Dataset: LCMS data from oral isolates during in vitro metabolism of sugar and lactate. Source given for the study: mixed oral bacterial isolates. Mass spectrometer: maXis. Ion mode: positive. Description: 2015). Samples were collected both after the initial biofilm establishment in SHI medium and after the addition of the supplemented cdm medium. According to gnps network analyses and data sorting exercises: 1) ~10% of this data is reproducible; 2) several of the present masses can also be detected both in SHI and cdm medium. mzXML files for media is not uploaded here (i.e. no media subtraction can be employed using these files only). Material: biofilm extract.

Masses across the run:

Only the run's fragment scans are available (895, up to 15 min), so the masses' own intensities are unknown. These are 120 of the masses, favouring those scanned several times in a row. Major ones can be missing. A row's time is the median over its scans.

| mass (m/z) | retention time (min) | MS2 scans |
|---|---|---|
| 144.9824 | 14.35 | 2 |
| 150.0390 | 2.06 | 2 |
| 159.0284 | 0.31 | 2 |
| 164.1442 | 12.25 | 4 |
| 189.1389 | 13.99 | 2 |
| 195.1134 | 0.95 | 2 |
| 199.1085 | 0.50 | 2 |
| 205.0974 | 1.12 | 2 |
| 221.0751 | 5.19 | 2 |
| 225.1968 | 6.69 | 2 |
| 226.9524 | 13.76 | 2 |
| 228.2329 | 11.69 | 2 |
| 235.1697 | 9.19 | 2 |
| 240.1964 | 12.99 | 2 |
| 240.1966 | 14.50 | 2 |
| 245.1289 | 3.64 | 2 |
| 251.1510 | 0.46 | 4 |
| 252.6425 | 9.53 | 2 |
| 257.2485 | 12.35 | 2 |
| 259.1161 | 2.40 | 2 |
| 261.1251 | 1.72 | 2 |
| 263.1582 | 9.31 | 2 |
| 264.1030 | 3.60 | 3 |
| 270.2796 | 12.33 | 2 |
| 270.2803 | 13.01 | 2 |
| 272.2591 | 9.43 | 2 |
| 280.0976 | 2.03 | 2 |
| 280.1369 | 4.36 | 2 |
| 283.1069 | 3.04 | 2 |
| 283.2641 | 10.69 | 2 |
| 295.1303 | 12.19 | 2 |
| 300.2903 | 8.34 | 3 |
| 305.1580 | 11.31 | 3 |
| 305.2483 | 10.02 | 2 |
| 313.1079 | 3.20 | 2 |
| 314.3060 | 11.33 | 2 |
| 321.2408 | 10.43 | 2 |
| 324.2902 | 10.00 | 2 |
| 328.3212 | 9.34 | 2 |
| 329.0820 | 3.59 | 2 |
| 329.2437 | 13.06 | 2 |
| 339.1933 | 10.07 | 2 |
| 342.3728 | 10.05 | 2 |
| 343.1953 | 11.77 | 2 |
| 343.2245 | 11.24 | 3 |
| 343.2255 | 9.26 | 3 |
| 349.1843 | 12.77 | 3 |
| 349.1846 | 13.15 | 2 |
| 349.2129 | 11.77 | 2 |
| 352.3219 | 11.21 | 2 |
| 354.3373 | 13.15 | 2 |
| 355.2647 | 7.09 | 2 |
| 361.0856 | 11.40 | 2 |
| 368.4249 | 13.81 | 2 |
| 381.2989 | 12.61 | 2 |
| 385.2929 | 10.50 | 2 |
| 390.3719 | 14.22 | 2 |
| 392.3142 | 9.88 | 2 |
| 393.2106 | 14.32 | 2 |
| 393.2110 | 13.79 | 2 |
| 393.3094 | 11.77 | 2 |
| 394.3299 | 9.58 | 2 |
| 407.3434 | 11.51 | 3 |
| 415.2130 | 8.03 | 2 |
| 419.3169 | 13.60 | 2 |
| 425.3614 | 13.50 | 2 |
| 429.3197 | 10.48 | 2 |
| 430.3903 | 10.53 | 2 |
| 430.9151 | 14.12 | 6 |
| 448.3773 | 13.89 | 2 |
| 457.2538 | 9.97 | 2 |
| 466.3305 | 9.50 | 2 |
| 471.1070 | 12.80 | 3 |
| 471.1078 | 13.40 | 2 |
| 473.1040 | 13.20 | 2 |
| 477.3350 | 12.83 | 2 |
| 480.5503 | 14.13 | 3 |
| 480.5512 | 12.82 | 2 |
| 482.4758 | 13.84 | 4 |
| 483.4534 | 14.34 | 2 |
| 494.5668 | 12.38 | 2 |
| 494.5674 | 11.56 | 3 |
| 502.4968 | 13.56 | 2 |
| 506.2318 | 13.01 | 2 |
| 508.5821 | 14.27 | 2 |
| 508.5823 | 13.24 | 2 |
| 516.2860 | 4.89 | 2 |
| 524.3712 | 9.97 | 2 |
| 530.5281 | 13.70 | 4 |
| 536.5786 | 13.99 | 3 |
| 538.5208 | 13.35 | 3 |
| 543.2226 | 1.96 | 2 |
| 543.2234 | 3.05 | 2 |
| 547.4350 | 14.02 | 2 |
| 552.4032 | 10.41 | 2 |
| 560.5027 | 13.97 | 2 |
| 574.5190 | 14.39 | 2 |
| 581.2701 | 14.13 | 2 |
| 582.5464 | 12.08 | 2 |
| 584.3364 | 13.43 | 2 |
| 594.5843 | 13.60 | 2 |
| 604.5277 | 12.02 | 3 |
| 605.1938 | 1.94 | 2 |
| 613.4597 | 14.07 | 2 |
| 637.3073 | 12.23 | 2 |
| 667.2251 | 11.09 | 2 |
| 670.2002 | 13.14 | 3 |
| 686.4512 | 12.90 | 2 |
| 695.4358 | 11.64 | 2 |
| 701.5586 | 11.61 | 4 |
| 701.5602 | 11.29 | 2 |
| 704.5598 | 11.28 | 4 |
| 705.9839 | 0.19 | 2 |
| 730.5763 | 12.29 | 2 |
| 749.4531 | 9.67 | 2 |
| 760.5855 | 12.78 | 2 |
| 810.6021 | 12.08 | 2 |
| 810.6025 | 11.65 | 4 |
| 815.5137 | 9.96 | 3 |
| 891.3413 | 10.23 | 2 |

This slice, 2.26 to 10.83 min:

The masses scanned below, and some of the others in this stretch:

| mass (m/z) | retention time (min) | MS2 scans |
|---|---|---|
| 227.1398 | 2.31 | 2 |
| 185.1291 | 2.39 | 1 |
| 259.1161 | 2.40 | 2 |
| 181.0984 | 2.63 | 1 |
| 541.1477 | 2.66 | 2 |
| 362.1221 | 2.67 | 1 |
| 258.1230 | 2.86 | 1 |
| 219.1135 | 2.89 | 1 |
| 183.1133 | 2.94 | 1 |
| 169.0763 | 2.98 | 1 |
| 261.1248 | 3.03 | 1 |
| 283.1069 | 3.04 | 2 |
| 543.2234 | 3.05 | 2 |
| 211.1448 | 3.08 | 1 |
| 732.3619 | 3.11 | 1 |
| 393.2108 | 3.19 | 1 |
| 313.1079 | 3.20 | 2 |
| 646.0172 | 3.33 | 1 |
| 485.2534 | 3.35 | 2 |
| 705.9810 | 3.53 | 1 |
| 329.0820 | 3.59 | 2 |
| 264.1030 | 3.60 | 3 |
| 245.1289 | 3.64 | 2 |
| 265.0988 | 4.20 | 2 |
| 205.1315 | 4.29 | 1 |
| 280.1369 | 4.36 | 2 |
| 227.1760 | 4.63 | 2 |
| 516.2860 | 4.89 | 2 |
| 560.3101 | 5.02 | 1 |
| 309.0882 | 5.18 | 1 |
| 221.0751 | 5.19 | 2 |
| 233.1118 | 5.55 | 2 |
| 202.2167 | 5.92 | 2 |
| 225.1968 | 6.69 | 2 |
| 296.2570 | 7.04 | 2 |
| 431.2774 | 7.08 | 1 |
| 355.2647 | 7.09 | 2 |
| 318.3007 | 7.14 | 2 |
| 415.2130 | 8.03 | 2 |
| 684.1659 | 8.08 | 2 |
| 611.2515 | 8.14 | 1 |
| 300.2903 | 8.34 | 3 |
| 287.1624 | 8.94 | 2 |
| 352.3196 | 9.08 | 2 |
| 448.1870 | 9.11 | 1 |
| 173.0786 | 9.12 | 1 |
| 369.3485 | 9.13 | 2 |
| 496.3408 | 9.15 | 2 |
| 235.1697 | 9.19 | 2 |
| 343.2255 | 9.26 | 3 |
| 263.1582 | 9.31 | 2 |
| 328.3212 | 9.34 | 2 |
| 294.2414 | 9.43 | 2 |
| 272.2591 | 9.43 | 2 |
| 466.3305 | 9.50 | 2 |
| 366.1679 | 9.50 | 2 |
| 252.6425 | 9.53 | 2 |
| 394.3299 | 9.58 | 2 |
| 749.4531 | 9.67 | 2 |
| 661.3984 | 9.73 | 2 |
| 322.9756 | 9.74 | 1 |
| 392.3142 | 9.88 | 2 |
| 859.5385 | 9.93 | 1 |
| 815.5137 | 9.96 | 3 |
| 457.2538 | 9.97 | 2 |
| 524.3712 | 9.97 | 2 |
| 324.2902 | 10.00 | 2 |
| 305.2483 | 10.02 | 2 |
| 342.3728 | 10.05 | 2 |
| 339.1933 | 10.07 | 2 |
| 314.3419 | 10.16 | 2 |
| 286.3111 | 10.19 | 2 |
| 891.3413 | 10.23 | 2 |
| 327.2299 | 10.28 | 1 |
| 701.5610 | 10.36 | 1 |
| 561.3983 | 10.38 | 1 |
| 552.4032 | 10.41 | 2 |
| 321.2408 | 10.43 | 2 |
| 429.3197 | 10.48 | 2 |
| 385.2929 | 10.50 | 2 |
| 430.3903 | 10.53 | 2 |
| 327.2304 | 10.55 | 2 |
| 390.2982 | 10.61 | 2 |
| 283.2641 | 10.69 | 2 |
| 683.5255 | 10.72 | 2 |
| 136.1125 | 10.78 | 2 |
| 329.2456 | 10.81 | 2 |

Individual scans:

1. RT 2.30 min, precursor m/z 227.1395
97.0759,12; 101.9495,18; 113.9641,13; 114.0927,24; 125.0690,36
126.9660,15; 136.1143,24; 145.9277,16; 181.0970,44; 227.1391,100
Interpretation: Tentative composition C11H19N2O3+. A better scan would help confirm this.

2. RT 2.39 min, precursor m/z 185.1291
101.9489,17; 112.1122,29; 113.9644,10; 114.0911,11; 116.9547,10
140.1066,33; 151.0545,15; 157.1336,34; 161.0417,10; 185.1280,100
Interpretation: Ion C9H17N2O2+, likely [M+H]+ of C9H16N2O2; structure open.

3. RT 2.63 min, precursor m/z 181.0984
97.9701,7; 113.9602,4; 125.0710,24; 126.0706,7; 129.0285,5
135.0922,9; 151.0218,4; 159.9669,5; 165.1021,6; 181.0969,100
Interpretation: Tentative composition C9H13N2O2+.

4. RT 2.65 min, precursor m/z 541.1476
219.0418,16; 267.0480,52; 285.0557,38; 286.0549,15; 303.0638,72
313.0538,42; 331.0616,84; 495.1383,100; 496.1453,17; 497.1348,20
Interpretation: Neutral losses: CH2O2 to 495.1383. Tentative formulas, best first: C26H25N2O11+, score 0.22; C27H29N2O6S2+, score 0.12.

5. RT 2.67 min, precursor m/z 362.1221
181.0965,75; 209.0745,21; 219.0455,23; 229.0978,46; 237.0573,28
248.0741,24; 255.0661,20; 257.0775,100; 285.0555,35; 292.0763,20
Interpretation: Tentative formulas, best first: C13H20N3O9+, score 0.09.

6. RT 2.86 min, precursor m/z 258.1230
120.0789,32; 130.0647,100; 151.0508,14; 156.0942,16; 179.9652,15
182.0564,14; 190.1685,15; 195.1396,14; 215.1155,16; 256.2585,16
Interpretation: Tentative composition C14H16N3O2+. A better scan would help confirm this. Much of the strong signal is not assigned to this ion.

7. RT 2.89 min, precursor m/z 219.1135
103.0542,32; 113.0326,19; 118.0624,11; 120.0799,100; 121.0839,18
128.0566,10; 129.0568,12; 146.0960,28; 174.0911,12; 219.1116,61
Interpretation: Tentative composition C12H15N2O2+. (p = 0.84).
Peaks:
103.0542 = C8H7+
113.0326 = C4H5N2O2+
120.0799 = C8H10N+ (C4H5NO2 lost)
146.0960 = C10H12N+ (C2H3NO2 lost)
174.0911 = C11H12NO+ (CH3NO lost)

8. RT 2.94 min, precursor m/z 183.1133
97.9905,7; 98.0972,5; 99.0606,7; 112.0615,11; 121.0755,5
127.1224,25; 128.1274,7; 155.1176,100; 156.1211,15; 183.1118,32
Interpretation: Tentative composition C9H15N2O2+. (p = 0.68).
Peaks:
98.0972 = C6H12N+ (C3H3NO2 lost)
121.0755 = C7H9N2+ (C2H6O2 lost)
127.1224 = C7H15N2+ (C2O2 lost)
155.1176 = C8H15N2O+ (CO lost)
183.1118 = C9H15N2O2+ (precursor)

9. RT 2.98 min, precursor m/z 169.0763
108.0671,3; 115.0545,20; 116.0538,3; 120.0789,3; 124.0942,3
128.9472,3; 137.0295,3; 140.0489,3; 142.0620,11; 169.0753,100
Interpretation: Ion C11H9N2+, likely [M+H]+ of C11H8N2; structure open.

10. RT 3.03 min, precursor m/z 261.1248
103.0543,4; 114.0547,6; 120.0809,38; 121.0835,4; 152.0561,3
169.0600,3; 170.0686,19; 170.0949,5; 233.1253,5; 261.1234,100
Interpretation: Ion formula C14H17N2O3+; adduct and structure open. A better scan would help confirm this. (p = 0.90).
Peaks:
103.0543 = C8H7+
114.0547 = C5H8NO2+
120.0809 = C8H10N+
169.0600 = C7H9N2O3+ (C7H8 lost)
170.0949 = C12H12N+ (C2H5NO3 lost)
233.1253 = C13H17N2O2+ (CO lost)
261.1234 = C14H17N2O3+ (precursor)

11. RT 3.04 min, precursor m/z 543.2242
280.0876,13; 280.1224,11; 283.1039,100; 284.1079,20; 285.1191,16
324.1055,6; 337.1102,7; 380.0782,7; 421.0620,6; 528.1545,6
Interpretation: Ion formula C28H32N4NaO6+; adduct and structure open. A better scan would help confirm this. (p = 0.96)

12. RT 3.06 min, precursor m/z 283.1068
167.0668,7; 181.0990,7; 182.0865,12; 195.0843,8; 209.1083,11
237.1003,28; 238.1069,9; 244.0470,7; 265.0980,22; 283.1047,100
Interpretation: Tentative composition C16H15N2O3+. A better scan would help confirm this.

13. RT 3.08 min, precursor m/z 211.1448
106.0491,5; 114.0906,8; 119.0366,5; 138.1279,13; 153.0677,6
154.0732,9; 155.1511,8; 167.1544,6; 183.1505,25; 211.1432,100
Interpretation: [M+H]+ of C11H18N2O2; probably Cyclo(proline-leucine), CC(C)CC1NC(=O)C2CCCN2C1=O or a near isomer.

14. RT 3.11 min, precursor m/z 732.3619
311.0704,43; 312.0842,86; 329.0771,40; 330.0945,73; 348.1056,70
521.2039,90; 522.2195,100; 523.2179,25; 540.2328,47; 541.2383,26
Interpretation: Tentative formulas, best first: C38H54NO13+, score 0.15.

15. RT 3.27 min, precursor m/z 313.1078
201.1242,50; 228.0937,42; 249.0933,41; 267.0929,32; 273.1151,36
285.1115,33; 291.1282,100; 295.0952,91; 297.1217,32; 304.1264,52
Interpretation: Tentative composition C18H17O5+. A better scan would help confirm this. Much of the strong signal is not assigned to this ion.

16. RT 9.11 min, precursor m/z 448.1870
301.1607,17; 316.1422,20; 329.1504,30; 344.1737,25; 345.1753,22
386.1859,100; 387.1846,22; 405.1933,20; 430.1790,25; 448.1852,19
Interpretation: Neutral losses: C5H8O4 to 316.1422. Tentative formulas, best first: C25H26N3O5+, score 0.30.

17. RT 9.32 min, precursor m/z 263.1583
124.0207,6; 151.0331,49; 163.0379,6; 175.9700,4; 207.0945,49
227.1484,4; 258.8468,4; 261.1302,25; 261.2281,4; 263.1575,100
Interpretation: Ion C15H23N2S+, likely [M+H]+ of C15H22N2S; structure open. (p = 0.81). Likely class: Benzothiazoles. A better scan would help confirm this.
Peaks:
124.0207 = C6H6NS+
151.0331 = C7H7N2S+
207.0945 = C11H15N2S+ (C4H8 lost)
263.1575 = C15H23N2S+ (precursor)
Possible structures for C15H22N2S [M+H]+ (probability):
0.37 N,N-dibutyl-1,3-benzothiazol-2-amine, CCCCN(CCCC)c1nc2ccccc2s1
0.03 N,N-bis(2-methylpropyl)-1,3-benzothiazol-2-amine, CC(C)CN(CC(C)C)c1nc2ccccc2s1
0.60 not listed

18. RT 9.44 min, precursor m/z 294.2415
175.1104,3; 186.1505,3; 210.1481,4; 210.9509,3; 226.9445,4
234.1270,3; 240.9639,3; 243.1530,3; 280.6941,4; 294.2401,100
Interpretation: Ion formula C16H33NNaO2+; adduct and structure open. This ion alone may not settle the call.

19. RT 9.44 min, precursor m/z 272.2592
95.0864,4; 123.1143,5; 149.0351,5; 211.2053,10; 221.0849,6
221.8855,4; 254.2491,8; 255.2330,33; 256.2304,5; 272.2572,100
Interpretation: [M+H]+ of C16H33NO2; a weak lead is Myristoyl Ethanolamide, CCCCCCCCCCCCCC(=O)NCCO or something close to it. (p = 0.59).
Peaks:
95.0864 = C7H11+
211.2053 = C14H27O+ (C2H7NO lost)
254.2491 = C16H32NO+ (H2O lost)
255.2330 = C16H31O2+ (NH3 lost)
272.2572 = C16H34NO2+ (precursor)
Possible structures for C16H33NO2 [M+H]+ (probability):
0.34 Myristoyl Ethanolamide, CCCCCCCCCCCCCC(=O)NCCO
0.66 not listed

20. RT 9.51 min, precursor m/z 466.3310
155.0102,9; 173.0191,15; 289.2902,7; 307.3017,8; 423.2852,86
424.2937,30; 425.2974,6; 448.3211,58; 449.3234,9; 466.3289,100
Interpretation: Ion C23H49NO6P+, likely [M+H]+ of C23H48NO6P; structure open. (p = 0.95). Likely class: Glycerophospholipids.
Peaks:
155.0102 = C3H8O5P+
173.0191 = C3H10O6P+
289.2902 = C21H37+
307.3017 = C21H39O+
423.2852 = C21H44O6P+ (C2H5N lost)
448.3211 = C23H47NO5P+ (H2O lost)
466.3289 = C23H49NO6P+ (precursor)

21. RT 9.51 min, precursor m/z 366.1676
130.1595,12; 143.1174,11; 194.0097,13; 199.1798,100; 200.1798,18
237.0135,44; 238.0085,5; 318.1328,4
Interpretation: Ion C18H28N3OS2+, likely [M+H]+ of C18H27N3OS2; structure open. (p = 0.93). Likely class: Benzothiazoles.
Peaks:
130.1595 = C8H20N+
143.1174 = C7H15N2O+
194.0097 = C9H8NS2+
199.1798 = C11H23N2O+
237.0135 = C10H9N2OS2+
238.0085 = C9H8N3OS2+

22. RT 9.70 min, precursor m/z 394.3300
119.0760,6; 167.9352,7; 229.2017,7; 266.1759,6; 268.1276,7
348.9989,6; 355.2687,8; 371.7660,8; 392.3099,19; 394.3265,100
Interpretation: Ion formula C22H45NNaO3+; adduct and structure open. This ion alone may not settle the call.

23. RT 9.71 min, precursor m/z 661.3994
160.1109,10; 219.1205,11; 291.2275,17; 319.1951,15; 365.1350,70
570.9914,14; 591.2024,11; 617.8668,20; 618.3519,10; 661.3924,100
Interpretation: Unknown.

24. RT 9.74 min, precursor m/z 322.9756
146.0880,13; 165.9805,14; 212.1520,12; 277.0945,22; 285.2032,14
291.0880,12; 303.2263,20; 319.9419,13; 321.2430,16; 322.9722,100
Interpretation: Ion formula C14H8N2NaS3+; adduct and structure open. This ion alone may not settle the call.

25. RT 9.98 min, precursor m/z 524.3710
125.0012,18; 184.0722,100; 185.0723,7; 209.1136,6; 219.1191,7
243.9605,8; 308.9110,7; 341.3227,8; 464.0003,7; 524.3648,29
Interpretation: Ion formula C26H55NO7P+; adduct and structure open. (p = 0.96). Likely class: Glycerophospholipids.
Peaks:
125.0012 = C2H6O4P+
184.0722 = C5H15NO4P+
341.3227 = C25H41+
524.3648 = C26H55NO7P+ (precursor)

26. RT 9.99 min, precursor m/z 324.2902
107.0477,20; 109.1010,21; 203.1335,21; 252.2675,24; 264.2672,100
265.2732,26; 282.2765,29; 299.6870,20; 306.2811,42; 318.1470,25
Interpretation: Tentative composition C20H38NO2+. Much of the strong signal is not assigned to this ion.

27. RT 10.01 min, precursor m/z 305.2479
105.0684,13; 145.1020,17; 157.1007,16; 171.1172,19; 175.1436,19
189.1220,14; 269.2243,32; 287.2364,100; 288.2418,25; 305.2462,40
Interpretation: Ion formula C20H33O2+; adduct and structure open. (p = 1.00).
Peaks:
105.0684 = C8H9+
145.1020 = C11H13+
157.1007 = C12H13+
269.2243 = C20H29+ (2 H2O lost)
287.2364 = C20H31O+ (H2O lost)
305.2462 = C20H33O2+ (precursor)
Possible structures for C20H32O2 [M+H]+ (probability):
0.07 mestanolone, CC12CCC(=O)CC1CCC1C2CCC2(C)C1CCC2(C)O
0.04 Drostanolone, CC1CC2(C)C(CCC3C4CCC(O)C4(C)CCC32)CC1=O
0.89 not listed

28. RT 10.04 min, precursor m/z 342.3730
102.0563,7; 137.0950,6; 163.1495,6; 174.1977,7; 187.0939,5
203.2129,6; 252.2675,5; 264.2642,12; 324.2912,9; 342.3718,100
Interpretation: Small ions: 102.0563 C4H8NO2+.

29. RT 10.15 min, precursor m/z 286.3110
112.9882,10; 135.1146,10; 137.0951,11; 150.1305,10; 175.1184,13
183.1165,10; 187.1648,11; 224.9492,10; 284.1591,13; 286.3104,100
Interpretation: Tentative composition C18H40NO+. A better scan would help confirm this.

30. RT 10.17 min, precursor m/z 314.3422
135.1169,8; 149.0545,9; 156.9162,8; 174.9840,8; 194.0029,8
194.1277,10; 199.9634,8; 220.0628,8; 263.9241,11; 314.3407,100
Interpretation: Tentative composition C20H44NO+. A better scan would help confirm this.

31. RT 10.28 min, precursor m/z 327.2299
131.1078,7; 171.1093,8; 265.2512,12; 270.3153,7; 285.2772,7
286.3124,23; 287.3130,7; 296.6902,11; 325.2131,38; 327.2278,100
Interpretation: Tentative composition C20H32NaO2+. This ion alone may not settle the call.

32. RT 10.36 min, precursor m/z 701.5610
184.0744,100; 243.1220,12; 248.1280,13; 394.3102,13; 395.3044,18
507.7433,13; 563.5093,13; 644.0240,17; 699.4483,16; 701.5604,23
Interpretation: Lipid: SM 34:2;O2 (C39H77N2O6P, [M+H]+).
Peaks:
248.1280 = C14H18NO3+
701.5604 = C39H78N2O6P+ (precursor)

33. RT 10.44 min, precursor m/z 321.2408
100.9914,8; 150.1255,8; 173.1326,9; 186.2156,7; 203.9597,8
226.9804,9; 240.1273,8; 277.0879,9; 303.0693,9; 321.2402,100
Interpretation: Tentative composition C20H33O3+. A better scan would help confirm this.

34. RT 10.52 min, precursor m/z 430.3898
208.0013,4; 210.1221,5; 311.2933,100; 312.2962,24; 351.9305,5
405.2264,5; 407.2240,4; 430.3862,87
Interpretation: Tentative composition C25H52NO4+. A better scan would help confirm this. (p = 0.70).
Peaks:
311.2933 = C20H39O2+
430.3862 = C25H52NO4+ (precursor)

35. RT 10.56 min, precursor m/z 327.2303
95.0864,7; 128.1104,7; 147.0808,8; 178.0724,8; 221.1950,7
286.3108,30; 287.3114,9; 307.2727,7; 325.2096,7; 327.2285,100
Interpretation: Ion formula C20H32NaO2+; adduct and structure open. This ion alone may not settle the call.

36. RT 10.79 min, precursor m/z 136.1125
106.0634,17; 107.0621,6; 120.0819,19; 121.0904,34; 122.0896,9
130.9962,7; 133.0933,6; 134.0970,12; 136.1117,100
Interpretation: Ion formula C9H14N+; adduct and structure open. A better scan would help confirm this.

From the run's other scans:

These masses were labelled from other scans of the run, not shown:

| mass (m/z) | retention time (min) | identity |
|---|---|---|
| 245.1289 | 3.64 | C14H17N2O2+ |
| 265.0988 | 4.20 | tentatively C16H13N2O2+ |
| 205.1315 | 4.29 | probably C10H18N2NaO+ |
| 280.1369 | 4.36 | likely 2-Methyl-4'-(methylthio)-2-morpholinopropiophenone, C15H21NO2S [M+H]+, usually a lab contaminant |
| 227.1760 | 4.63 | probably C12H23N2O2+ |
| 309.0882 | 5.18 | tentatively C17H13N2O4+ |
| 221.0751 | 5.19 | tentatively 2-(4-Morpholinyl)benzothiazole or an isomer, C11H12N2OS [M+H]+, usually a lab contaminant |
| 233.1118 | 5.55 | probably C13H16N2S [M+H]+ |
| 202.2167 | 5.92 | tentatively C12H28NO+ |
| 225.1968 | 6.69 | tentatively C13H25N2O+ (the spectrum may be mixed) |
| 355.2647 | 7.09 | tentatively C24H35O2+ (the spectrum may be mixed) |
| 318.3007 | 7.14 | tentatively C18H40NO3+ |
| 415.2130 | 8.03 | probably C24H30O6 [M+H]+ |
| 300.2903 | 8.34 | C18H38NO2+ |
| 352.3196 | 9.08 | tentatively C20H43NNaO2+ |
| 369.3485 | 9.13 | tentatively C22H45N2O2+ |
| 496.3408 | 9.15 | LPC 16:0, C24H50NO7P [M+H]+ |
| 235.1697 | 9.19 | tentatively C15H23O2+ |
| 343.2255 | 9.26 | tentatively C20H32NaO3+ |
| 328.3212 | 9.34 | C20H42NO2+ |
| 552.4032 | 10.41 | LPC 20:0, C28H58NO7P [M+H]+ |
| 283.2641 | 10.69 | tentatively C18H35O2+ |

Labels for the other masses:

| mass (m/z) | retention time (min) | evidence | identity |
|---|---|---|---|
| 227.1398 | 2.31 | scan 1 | tentatively C11H19N2O3+ |
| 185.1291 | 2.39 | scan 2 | probably C9H16N2O2 [M+H]+ |
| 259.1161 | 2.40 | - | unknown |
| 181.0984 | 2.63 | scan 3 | tentatively C9H13N2O2+ |
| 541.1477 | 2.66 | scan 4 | unknown |
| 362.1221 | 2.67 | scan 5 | unknown |
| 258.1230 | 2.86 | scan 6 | tentatively C14H16N3O2+ (the spectrum may be mixed) |
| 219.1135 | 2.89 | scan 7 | tentatively C12H15N2O2+ |
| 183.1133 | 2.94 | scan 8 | tentatively C9H15N2O2+ |
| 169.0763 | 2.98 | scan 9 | probably C11H8N2 [M+H]+ |
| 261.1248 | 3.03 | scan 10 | probably C14H17N2O3+ |
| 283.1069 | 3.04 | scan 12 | tentatively C16H15N2O3+ |
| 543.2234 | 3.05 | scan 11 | probably C28H32N4NaO6+ |
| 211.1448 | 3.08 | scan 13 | likely Cyclo(proline-leucine) or an isomer, C11H18N2O2 [M+H]+ |
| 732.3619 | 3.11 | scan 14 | unknown |
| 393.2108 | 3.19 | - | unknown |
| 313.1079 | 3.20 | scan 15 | tentatively C18H17O5+ (the spectrum may be mixed) |
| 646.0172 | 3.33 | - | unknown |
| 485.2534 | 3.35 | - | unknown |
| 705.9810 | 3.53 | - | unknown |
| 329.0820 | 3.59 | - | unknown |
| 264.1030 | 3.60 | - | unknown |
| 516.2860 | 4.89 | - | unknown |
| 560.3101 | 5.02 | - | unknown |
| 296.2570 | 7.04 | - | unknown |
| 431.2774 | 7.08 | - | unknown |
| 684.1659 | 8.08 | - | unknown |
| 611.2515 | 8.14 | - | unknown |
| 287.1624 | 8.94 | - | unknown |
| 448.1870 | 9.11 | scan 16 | unknown |
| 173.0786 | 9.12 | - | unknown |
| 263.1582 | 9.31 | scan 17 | probably C15H22N2S [M+H]+ |
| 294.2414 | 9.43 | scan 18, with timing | probably [M+Na]+ of the molecule that gives 272.2591 (tentatively Myristoyl Ethanolamide or an isomer) |
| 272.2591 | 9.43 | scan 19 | tentatively Myristoyl Ethanolamide or an isomer, C16H33NO2 [M+H]+ |
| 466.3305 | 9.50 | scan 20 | probably C23H48NO6P [M+H]+ |
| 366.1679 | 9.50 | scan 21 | probably C18H27N3OS2 [M+H]+ |
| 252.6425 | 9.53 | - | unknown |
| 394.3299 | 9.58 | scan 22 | probably C22H45NNaO3+ |
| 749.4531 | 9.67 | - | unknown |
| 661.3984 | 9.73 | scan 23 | unknown |
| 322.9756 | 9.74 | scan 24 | probably C14H8N2NaS3+ |
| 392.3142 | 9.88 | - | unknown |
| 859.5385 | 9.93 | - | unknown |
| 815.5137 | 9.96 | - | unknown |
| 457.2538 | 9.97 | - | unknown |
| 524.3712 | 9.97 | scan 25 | C26H55NO7P+ |
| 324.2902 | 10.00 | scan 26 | tentatively C20H38NO2+ (the spectrum may be mixed) |
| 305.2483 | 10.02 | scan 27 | C20H33O2+ |
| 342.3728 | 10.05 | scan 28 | unknown |
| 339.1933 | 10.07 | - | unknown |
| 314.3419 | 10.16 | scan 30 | tentatively C20H44NO+ |
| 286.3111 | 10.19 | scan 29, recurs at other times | tentatively C18H40NO+ (perhaps background, or a peak's tail) |
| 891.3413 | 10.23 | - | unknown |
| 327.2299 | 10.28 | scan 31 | tentatively C20H32NaO2+ |
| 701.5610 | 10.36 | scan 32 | SM 34:2;O2, C39H77N2O6P [M+H]+ |
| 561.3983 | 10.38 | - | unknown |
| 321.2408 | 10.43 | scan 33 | tentatively C20H33O3+ |
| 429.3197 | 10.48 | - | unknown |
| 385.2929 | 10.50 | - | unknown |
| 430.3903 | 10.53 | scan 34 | tentatively C25H52NO4+ |
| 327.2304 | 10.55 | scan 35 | probably C20H32NaO2+ |
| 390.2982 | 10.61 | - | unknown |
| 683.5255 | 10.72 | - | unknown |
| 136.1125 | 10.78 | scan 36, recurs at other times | probably C9H14N+ (perhaps background, or a peak's tail) |
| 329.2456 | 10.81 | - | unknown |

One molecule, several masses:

- At 9.43 min, 2 masses probably come from one molecule, tentatively Myristoyl Ethanolamide or an isomer (C16H33NO2): 272.2591 [M+H]+ and 294.2414 [M+Na]+.